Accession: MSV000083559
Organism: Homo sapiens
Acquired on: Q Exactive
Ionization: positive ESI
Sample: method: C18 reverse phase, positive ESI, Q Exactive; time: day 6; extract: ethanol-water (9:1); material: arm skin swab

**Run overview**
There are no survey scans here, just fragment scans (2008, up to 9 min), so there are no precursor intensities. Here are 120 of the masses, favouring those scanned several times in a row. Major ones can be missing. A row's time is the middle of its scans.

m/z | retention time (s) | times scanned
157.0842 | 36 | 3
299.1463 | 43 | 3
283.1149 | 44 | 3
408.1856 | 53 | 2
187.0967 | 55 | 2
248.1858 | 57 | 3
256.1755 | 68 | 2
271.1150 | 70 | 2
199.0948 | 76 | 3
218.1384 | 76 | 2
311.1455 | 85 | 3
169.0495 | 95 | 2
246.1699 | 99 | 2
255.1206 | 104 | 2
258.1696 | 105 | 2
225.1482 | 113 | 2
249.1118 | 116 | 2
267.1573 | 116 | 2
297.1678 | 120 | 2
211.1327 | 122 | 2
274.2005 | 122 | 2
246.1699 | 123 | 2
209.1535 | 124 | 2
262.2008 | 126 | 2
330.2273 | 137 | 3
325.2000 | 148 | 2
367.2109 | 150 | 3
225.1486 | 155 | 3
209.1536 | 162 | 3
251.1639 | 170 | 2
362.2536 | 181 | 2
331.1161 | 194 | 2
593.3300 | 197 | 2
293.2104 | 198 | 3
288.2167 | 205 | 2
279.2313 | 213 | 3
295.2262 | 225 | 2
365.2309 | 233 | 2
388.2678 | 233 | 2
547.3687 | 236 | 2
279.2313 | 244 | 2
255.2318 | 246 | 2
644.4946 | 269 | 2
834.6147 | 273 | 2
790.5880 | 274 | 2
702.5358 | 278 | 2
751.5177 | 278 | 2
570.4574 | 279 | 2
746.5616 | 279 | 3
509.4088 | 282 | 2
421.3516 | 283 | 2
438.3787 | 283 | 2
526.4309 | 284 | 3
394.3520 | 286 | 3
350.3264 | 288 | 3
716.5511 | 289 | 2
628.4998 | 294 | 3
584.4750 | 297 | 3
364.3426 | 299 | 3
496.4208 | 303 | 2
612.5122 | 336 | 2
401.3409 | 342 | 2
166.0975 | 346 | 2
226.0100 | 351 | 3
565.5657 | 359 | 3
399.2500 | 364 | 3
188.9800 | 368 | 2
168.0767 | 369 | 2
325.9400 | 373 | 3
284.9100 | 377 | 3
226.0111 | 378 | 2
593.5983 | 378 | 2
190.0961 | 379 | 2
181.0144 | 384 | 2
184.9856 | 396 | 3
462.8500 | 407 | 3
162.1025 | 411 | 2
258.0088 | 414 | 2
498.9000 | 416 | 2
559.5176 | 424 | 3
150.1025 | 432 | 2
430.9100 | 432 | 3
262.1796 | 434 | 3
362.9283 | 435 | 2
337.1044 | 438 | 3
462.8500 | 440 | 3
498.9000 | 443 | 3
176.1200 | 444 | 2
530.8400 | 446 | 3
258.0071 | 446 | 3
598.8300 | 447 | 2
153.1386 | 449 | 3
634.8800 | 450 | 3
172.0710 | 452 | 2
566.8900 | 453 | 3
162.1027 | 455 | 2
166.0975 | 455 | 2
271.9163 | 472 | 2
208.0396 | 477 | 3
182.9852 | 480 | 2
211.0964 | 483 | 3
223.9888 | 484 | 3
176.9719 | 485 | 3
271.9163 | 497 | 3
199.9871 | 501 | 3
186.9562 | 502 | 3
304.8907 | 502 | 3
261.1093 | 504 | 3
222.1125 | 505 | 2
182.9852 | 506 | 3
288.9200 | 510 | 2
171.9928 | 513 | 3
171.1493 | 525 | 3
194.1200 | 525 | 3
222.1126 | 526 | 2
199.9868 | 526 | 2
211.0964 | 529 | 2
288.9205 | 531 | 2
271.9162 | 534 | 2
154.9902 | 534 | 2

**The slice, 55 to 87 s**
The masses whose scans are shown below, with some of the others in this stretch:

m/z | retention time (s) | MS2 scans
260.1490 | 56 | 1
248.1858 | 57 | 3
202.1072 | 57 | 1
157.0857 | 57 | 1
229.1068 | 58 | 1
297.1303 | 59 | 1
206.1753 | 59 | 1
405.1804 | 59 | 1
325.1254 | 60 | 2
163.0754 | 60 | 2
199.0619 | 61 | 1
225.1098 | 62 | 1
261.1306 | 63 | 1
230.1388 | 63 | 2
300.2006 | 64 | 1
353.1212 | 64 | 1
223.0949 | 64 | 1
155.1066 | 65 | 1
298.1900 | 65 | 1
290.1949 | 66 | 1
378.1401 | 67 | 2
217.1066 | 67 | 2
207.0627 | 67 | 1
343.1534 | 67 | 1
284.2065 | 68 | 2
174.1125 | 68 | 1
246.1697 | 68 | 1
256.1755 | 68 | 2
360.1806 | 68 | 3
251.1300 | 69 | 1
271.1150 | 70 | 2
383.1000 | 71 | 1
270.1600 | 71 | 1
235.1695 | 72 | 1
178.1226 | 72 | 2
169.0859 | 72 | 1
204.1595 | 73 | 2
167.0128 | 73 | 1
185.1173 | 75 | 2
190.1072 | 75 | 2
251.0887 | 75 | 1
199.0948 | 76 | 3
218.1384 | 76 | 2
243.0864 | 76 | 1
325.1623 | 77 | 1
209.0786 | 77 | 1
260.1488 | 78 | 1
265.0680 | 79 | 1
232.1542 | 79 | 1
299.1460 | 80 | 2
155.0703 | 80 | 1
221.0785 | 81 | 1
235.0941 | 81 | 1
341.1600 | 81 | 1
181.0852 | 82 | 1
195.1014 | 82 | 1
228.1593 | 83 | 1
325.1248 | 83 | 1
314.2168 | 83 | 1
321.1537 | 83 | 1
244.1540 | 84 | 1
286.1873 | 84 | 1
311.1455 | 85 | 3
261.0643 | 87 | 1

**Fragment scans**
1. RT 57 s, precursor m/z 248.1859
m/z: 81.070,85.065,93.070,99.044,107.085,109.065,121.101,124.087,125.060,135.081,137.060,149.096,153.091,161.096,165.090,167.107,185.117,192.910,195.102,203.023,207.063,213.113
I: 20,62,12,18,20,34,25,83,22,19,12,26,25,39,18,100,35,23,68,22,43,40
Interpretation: C12H26NO4+; most likely C12H22O4 as [M+NH4]+. No structure assigned.
Annotated peaks: 185.117 C10H17O3+; 167.107 C10H15O2+; 153.091 C9H13O2+; 149.096 C10H13O+; 135.081 C9H11O+; 125.060 C7H9O2+; 121.101 C9H13+; 109.065 C7H9O+; 107.085 C8H11+; 99.044 C5H7O2+; 93.070 C7H9+; 85.065 C5H9O+ loss of C7H17NO3; 81.070 C6H9+

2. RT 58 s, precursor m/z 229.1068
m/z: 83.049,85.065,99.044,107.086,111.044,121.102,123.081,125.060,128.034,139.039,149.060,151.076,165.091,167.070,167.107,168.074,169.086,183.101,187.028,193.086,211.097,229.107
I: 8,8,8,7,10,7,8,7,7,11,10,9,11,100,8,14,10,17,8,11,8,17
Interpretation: C11H17O5+; most likely C11H16O5 as [M+H]+. No structure assigned. This scan alone may not settle the call.
Annotated peaks: 229.107 C11H17O5+ (precursor); 211.097 C11H15O4+ loss of H2O; 193.086 C11H13O3+ loss of 2 H2O; 183.101 C10H15O3+ loss of CH2O2; 169.086 C9H13O3+ loss of C2H4O2; 167.107 C10H15O2+ loss of CH2O3; 167.070 C9H11O3+ loss of C2H6O2; 165.091 C10H13O2+ loss of CH2O2 + H2O; 151.076 C9H11O2+ loss of C2H6O3; 149.060 C9H9O2+; 139.039 C7H7O3+ loss of C4H10O2; 125.060 C7H9O2+ loss of C4H8O3; 123.081 C8H11O+ loss of C3H6O4; 121.102 C9H13+ loss of C2H4O5; 111.044 C6H7O2+ loss of C5H10O3; 107.086 C8H11+ loss of C3H6O5; 99.044 C5H7O2+ loss of C6H10O3; 85.065 C5H9O+ loss of C6H8O4; 83.049 C5H7O+ loss of C6H10O4

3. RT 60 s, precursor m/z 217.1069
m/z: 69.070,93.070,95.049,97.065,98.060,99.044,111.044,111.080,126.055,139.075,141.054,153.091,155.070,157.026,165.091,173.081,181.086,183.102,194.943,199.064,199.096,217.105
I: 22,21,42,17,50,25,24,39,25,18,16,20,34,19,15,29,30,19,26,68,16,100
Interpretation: Ion formula probably C10H17O5+. This scan alone may not settle the call.
Annotated peaks: 217.105 C10H17O5+ (precursor); 199.096 C10H15O4+ loss of H2O; 181.086 C10H13O3+ loss of 2 H2O; 173.081 C8H13O4+ loss of C2H4O; 155.070 C8H11O3+ loss of C2H6O2; 153.091 C9H13O2+ loss of CH2O2 + H2O; 141.054 C7H9O3+ loss of C3H8O2; 139.075 C8H11O2+ loss of C2H6O3; 111.080 C7H11O+ loss of C3H6O4; 111.044 C6H7O2+ loss of C4H10O3; 99.044 C5H7O2+ loss of C5H10O3; 97.065 C6H9O+ loss of C4H8O4; 95.049 C6H7O+ loss of C4H10O4; 93.070 C7H9+ loss of C3H8O5; 69.070 C5H9+ loss of C5H8O5

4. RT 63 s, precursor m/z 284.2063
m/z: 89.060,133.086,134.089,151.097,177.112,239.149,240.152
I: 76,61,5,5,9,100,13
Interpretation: [M+NH4]+ of C12H26O6; best candidate, uncertain: 3,6,9,12,15-Pentaoxaheptadecan-1-ol, CCOCCOCCOCCOCCOCCO. Likely class: Organooxygen compounds.
Annotated peaks: 239.149 C10H23O6+ loss of C2H7N; 151.097 C6H15O4+ loss of C6H15NO2; 133.086 C6H13O3+; 89.060 C4H9O2+
Candidates for C12H26O6 [M+NH4]+, with the chance of each: 3,6,9,12,15-Pentaoxaheptadecan-1-ol, CCOCCOCCOCCOCCOCCO (0.55); something else (0.45)

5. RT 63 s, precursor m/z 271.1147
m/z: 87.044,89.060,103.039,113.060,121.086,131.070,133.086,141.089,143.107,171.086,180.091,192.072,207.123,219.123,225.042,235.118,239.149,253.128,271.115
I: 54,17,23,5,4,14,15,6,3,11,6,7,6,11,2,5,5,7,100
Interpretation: Probably not a sample metabolite as such: magnesium adduct ion, MgC13H20O3Na+.

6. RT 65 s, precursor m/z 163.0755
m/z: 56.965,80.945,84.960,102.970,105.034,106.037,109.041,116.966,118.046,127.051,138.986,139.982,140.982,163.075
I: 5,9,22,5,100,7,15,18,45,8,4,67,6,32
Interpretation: Ion formula C10H11O2+; adduct and structure open. Some main peaks are unassigned, so the spectrum may be mixed.

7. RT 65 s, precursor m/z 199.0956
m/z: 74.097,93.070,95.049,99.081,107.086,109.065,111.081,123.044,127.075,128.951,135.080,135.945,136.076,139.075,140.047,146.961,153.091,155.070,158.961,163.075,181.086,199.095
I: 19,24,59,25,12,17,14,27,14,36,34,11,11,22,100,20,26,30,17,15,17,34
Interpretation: C10H15O4+; most likely C10H14O4 as [M+H]+. No structure assigned. This scan alone may not settle the call.
Annotated peaks: 199.095 C10H15O4+ (precursor); 181.086 C10H13O3+ loss of H2O; 163.075 C10H11O2+ loss of 2 H2O; 155.070 C8H11O3+ loss of C2H4O; 153.091 C9H13O2+ loss of CH2O2; 140.047 C7H8O3+•; 139.075 C8H11O2+ loss of C2H4O2; 135.080 C9H11O+ loss of CH2O2 + H2O; 127.075 C7H11O2+ loss of C3H4O2; 123.044 C7H7O2+ loss of C3H8O2; 111.081 C7H11O+ loss of C3H4O3; 109.065 C7H9O+ loss of C3H6O3; 107.086 C8H11+ loss of C2H4O4; 99.081 C6H11O+ loss of C4H4O3; 95.049 C6H7O+ loss of C4H8O3; 93.070 C7H9+ loss of C3H6O4

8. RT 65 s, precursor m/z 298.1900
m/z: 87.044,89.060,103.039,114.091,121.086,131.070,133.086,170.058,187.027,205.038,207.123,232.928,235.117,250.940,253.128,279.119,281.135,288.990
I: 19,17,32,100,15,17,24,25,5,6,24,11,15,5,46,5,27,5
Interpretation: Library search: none. No confident formula. By mass alone: 121.086 C5H13O3+, 89.060 C4H9O2+, 87.044 C4H7O2+.

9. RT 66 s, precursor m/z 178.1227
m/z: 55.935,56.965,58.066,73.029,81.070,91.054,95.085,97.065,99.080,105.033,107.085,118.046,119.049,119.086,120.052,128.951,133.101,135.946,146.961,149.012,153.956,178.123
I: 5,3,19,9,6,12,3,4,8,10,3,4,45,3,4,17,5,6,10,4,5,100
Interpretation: C11H16NO+; most likely C11H16NO as [M]+. No structure assigned.
Annotated peaks: 178.123 C11H16NO+ (precursor); 133.101 C10H13+ loss of CH3NO; 119.086 C9H11+ loss of C2H5NO; 119.049 C8H7O+ loss of C3H9N; 107.085 C8H11+ loss of C3H5NO; 105.033 C7H5O+ loss of C4H11N; 99.080 C6H11O+ loss of C5H5N; 97.065 C6H9O+ loss of C5H7N; 95.085 C7H11+ loss of C4H5NO; 91.054 C7H7+ loss of C4H9NO; 81.070 C6H9+ loss of C5H7NO; 58.066 C3H8N+ loss of C8H8O
Candidates for C11H16NO [M]+, with the chance of each: trimethyl(phenacyl)azanium, C[N+](C)(C)CC(=O)c1ccccc1 (0.50); something else (0.50)

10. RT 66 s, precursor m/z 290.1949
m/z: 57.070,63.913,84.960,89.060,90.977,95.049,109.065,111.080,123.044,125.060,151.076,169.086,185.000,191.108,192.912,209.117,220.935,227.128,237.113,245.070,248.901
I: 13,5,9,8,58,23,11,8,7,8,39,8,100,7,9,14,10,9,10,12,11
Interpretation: Ion formula probably C14H28NO5+. This scan alone may not settle the call. Some main peaks are unassigned, so the spectrum may be mixed.

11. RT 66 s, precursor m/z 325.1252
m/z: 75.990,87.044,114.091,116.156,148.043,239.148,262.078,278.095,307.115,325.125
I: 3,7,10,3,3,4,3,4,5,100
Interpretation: Ion formula probably C14H22NaO7+. This scan alone may not settle the call.

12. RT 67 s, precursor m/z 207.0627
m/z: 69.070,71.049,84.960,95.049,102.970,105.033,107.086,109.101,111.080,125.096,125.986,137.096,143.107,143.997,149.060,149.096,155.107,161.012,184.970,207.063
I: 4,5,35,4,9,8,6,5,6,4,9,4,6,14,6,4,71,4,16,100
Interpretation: Ion formula C9H12NaO4+; adduct and structure open. This ion alone may not settle the call. Some main peaks are unassigned, so the spectrum may be mixed.

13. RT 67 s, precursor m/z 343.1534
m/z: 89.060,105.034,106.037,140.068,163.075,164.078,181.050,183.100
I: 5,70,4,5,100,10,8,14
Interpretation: [M+H]+ of C20H22O5; best candidate, uncertain: Di(propylene glycol) dibenzoate, CC(COCC(C)OC(=O)c1ccccc1)OC(=O)c1ccccc1.
Annotated peaks: 181.050 C9H9O4+ loss of C11H14O; 163.075 C10H11O2+ loss of C10H12O3; 105.034 C7H5O+
Candidates for C20H22O5 [M+H]+, with the chance of each: Di(propylene glycol) dibenzoate, CC(COCC(C)OC(=O)c1ccccc1)OC(=O)c1ccccc1 (0.60); 2-(2-benzoyloxypropoxy)propyl benzoate, CC(COC(=O)c1ccccc1)OCC(C)OC(=O)c1ccccc1 (0.11); 3-(3-benzoyloxypropoxy)propyl benzoate, O=C(OCCCOCCCOC(=O)c1ccccc1)c1ccccc1 (0.10); 2-(1-benzoyloxypropan-2-yloxy)propyl benzoate, CC(COC(=O)c1ccccc1)OC(C)COC(=O)c1ccccc1 (0.09); something else (0.10)

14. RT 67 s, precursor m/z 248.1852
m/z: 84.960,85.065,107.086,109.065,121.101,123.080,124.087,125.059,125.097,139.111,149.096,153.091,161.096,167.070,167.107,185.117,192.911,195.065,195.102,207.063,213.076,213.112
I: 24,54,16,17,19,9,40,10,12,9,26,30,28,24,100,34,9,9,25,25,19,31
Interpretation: C12H26NO4+; most likely C12H22O4 as [M+NH4]+. No structure assigned.
Annotated peaks: 185.117 C10H17O3+; 167.107 C10H15O2+; 153.091 C9H13O2+; 149.096 C10H13O+; 139.111 C9H15O+; 125.097 C8H13O+; 125.059 C7H9O2+; 123.080 C8H11O+; 121.101 C9H13+; 109.065 C7H9O+; 107.086 C8H11+; 85.065 C5H9O+ loss of C7H17NO3

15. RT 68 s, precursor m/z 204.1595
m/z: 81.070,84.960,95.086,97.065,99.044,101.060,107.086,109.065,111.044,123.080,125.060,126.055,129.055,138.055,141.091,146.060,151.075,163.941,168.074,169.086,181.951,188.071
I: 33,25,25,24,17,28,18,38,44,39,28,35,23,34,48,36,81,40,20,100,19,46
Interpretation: Ion formula probably C10H22NO3+. Some main peaks are unassigned, so the spectrum may be mixed.

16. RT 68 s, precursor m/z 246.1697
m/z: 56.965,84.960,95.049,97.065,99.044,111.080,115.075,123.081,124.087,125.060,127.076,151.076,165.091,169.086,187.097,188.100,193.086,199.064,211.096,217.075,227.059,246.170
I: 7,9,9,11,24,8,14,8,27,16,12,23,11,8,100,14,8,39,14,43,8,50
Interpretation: C12H24NO4+; most likely C12H24NO4 as [M]+. No structure assigned.
Annotated peaks: 246.170 C12H24NO4+ (precursor); 187.097 C9H15O4+ loss of C3H9N; 169.086 C9H13O3+; 165.091 C10H13O2+; 151.076 C9H11O2+; 127.076 C7H11O2+ loss of C5H13NO2; 125.060 C7H9O2+; 123.081 C8H11O+; 115.075 C6H11O2+ loss of C6H13NO2; 111.080 C7H11O+ loss of C5H13NO3; 99.044 C5H7O2+ loss of C7H17NO2; 97.065 C6H9O+ loss of C6H15NO3; 95.049 C6H7O+
Candidates for C12H24NO4 [M]+, with the chance of each: 2-(6-carboxyhexanoyloxy)ethyl-trimethylazanium, C[N+](C)(C)CCOC(=O)CCCCCC(=O)O (in silico) (0.12); something else (0.88)

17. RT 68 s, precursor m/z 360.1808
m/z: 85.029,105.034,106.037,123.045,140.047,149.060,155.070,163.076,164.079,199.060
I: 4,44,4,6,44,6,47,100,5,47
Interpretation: Ion formula probably C20H26NO5+.
Annotated peaks: 199.060 C9H11O5+ loss of C11H15N; 163.076 C10H11O2+ loss of C10H15NO3; 155.070 C8H11O3+; 149.060 C9H9O2+; 140.047 C7H8O3+•; 123.045 C7H7O2+; 105.034 C7H5O+; 85.029 C4H5O2+
Candidates for C20H22O5 [M+NH4]+, with the chance of each: Di(propylene glycol) dibenzoate, CC(COCC(C)OC(=O)c1ccccc1)OC(=O)c1ccccc1 (0.32); 2-(2-benzoyloxypropoxy)propyl benzoate, CC(COC(=O)c1ccccc1)OCC(C)OC(=O)c1ccccc1 (0.10); 3-(3-benzoyloxypropoxy)propyl benzoate, O=C(OCCCOCCCOC(=O)c1ccccc1)c1ccccc1 (0.09); 2-(1-benzoyloxypropan-2-yloxy)propyl benzoate, CC(COC(=O)c1ccccc1)OC(C)COC(=O)c1ccccc1 (0.04); something else (0.45)

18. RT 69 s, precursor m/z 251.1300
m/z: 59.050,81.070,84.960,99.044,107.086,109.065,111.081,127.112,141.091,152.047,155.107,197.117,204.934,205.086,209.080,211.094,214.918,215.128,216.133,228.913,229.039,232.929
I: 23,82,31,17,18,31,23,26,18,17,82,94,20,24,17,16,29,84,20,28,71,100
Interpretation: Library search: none. No confident formula. By mass alone: 107.086 C8H11+, 81.070 C6H9+, 59.050 C3H7O+.

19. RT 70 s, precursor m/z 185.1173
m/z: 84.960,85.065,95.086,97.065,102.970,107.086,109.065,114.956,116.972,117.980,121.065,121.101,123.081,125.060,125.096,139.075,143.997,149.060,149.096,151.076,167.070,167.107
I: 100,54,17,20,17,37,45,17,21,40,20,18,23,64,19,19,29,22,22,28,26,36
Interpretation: C10H17O3+; most likely C10H16O3 as [M+H]+. No structure assigned.
Annotated peaks: 167.107 C10H15O2+ loss of H2O; 151.076 C9H11O2+; 149.096 C10H13O+ loss of 2 H2O; 139.075 C8H11O2+ loss of C2H6O; 125.096 C8H13O+ loss of C2H4O2; 125.060 C7H9O2+ loss of C3H8O; 123.081 C8H11O+ loss of C2H6O2; 121.101 C9H13+ loss of CH2O2 + H2O; 121.065 C8H9O+; 109.065 C7H9O+ loss of C3H8O2; 107.086 C8H11+ loss of C2H6O3; 97.065 C6H9O+ loss of C4H8O2; 95.086 C7H11+ loss of C3H6O3; 85.065 C5H9O+ loss of C5H8O2

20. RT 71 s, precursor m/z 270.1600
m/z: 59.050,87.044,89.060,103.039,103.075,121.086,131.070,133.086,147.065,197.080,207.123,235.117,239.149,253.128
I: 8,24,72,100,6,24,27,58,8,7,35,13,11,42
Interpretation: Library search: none. No confident formula. By mass alone: 89.060 C4H9O2+, 59.050 C3H7O+.

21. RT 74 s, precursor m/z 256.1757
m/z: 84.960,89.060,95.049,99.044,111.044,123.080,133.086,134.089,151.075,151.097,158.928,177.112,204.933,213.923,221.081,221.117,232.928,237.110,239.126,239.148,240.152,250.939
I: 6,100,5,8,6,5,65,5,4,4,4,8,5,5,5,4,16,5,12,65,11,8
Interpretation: [M+NH4]+ of C10H22O6; best candidate, uncertain: pentaethylene glycol, OCCOCCOCCOCCOCCO.
Annotated peaks: 239.148 C10H23O6+ loss of NH3; 177.112 C8H17O4+; 151.097 C6H15O4+ loss of C4H11NO2; 133.086 C6H13O3+; 123.080 C8H11O+; 111.044 C6H7O2+; 99.044 C5H7O2+; 95.049 C6H7O+; 89.060 C4H9O2+
Candidates for C10H22O6 [M+NH4]+, with the chance of each: pentaethylene glycol, OCCOCCOCCOCCOCCO (0.63); something else (0.37)

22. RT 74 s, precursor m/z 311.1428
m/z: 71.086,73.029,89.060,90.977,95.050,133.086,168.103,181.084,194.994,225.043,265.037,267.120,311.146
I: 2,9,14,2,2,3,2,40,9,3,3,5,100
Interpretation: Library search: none. No confident formula. By mass alone: 95.050 C6H7O+, 89.060 C4H9O2+, 73.029 C3H5O2+, 71.086 C5H11+.

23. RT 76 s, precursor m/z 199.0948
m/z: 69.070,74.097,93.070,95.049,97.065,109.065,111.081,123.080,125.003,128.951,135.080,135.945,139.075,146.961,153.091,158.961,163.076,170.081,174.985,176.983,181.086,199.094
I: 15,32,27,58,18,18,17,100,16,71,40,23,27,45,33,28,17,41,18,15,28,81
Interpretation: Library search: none. No confident formula. By mass alone: 93.070 C7H9+, 69.070 C5H9+.

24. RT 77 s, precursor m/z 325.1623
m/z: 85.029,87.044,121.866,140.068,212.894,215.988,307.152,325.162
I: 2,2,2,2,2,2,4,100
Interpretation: Ion formula probably C15H26NaO6+.

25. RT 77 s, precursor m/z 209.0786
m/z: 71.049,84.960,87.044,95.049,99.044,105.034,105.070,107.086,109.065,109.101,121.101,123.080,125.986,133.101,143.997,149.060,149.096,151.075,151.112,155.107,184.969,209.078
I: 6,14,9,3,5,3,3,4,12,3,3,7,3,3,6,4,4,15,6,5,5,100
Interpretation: C9H14NaO4+; most likely C9H14O4 as [M+Na]+. No structure assigned. This ion alone may not settle the call.
Annotated peaks: 209.078 C9H14NaO4+ (precursor); 151.075 C9H11O2+; 149.060 C9H9O2+; 123.080 C8H11O+ loss of CH3NaO3; 109.065 C7H9O+ loss of C2H5NaO3; 107.086 C8H11+ loss of CH3NaO4; 105.070 C8H9+; 105.034 C7H5O+; 99.044 C5H7O2+ loss of C4H7NaO2; 95.049 C6H7O+ loss of C3H7NaO3; 87.044 C4H7O2+ loss of C5H7NaO2; 71.049 C4H7O+ loss of C5H7NaO3

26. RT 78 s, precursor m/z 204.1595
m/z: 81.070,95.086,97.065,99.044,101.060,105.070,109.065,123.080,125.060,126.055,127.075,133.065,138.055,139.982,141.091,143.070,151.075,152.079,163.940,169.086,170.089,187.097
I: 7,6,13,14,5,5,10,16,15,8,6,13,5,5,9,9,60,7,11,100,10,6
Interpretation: Ion formula probably C10H22NO3+. Some main peaks are unassigned, so the spectrum may be mixed.

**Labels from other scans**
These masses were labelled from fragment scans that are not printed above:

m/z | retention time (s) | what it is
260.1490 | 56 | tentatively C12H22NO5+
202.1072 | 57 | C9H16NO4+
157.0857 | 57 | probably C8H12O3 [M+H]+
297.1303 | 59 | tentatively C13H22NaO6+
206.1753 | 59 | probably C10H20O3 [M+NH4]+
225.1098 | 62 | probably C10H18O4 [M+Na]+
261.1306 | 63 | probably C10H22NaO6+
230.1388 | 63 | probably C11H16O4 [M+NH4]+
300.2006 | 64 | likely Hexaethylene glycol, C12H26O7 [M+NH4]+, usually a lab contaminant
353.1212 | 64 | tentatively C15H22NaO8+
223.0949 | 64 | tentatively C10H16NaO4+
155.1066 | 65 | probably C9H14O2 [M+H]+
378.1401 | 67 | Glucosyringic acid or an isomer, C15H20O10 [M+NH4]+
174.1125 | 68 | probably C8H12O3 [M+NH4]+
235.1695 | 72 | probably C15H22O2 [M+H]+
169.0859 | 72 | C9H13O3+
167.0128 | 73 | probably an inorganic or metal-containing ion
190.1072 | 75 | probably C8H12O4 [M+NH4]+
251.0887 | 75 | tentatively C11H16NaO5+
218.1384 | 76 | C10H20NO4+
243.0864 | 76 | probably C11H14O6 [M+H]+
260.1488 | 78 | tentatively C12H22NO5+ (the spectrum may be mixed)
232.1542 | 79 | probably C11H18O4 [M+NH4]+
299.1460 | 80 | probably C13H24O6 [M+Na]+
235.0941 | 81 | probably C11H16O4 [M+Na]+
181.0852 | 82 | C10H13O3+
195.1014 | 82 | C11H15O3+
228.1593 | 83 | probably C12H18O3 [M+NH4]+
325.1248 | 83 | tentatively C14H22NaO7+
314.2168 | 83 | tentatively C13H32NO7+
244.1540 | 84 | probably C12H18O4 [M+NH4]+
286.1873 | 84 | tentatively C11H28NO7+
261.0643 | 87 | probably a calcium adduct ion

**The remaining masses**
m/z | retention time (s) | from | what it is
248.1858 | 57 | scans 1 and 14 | probably C12H22O4 [M+NH4]+
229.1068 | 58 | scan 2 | probably C11H16O5 [M+H]+
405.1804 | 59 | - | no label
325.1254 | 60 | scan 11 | tentatively C14H22NaO7+
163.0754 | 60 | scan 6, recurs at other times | probably C10H11O2+ (the spectrum may be mixed) (perhaps background, or a peak's tail)
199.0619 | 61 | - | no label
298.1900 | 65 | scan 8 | no label
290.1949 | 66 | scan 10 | tentatively C14H28NO5+ (the spectrum may be mixed)
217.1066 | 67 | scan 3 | tentatively C10H17O5+
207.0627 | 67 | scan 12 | probably C9H12NaO4+ (the spectrum may be mixed)
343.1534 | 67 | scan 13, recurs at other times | tentatively Di(propylene glycol) dibenzoate, C20H22O5 [M+H]+, usually a lab contaminant (perhaps background, or a peak's tail)
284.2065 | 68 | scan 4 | tentatively 3,6,9,12,15-Pentaoxaheptadecan-1-ol, C12H26O6 [M+NH4]+, usually a lab contaminant
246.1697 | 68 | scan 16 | probably C12H24NO4 [M]+
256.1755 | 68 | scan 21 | tentatively pentaethylene glycol, C10H22O6 [M+NH4]+, usually a lab contaminant
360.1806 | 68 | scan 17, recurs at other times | tentatively C20H26NO5+ (perhaps background, or a peak's tail)
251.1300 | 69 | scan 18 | no label
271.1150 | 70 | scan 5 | probably a magnesium adduct ion
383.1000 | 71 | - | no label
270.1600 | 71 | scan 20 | no label
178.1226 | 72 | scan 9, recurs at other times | probably C11H16NO [M]+ (perhaps background, or a peak's tail)
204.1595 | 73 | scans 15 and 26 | tentatively C10H22NO3+ (the spectrum may be mixed)
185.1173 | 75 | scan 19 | probably C10H16O3 [M+H]+
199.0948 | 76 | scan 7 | probably C10H14O4 [M+H]+
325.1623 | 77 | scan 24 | tentatively C15H26NaO6+
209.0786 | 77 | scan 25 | probably C9H14O4 [M+Na]+
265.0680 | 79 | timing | probably [M+Na]+ of the molecule that gives 243.0864 (C11H14O6)
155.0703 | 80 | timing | probably [M+H-H2O]+ of the molecule that gives 190.1072 (C8H12O4)
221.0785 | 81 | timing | probably [M+Na]+ of the molecule that gives 199.0948 (C10H14O4)
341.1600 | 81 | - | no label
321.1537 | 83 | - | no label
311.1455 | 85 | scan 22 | no label

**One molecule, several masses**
- At 75 s, 2 masses probably come from one molecule, C8H12O4: 190.1072 [M+NH4]+ and 155.0703 [M+H-H2O]+.
- At 76 s, 2 masses probably come from one molecule, C10H14O4: 199.0948 [M+H]+ and 221.0785 [M+Na]+.
- At 76 s, 2 masses probably come from one molecule, C11H14O6: 243.0864 [M+H]+ and 265.0680 [M+Na]+.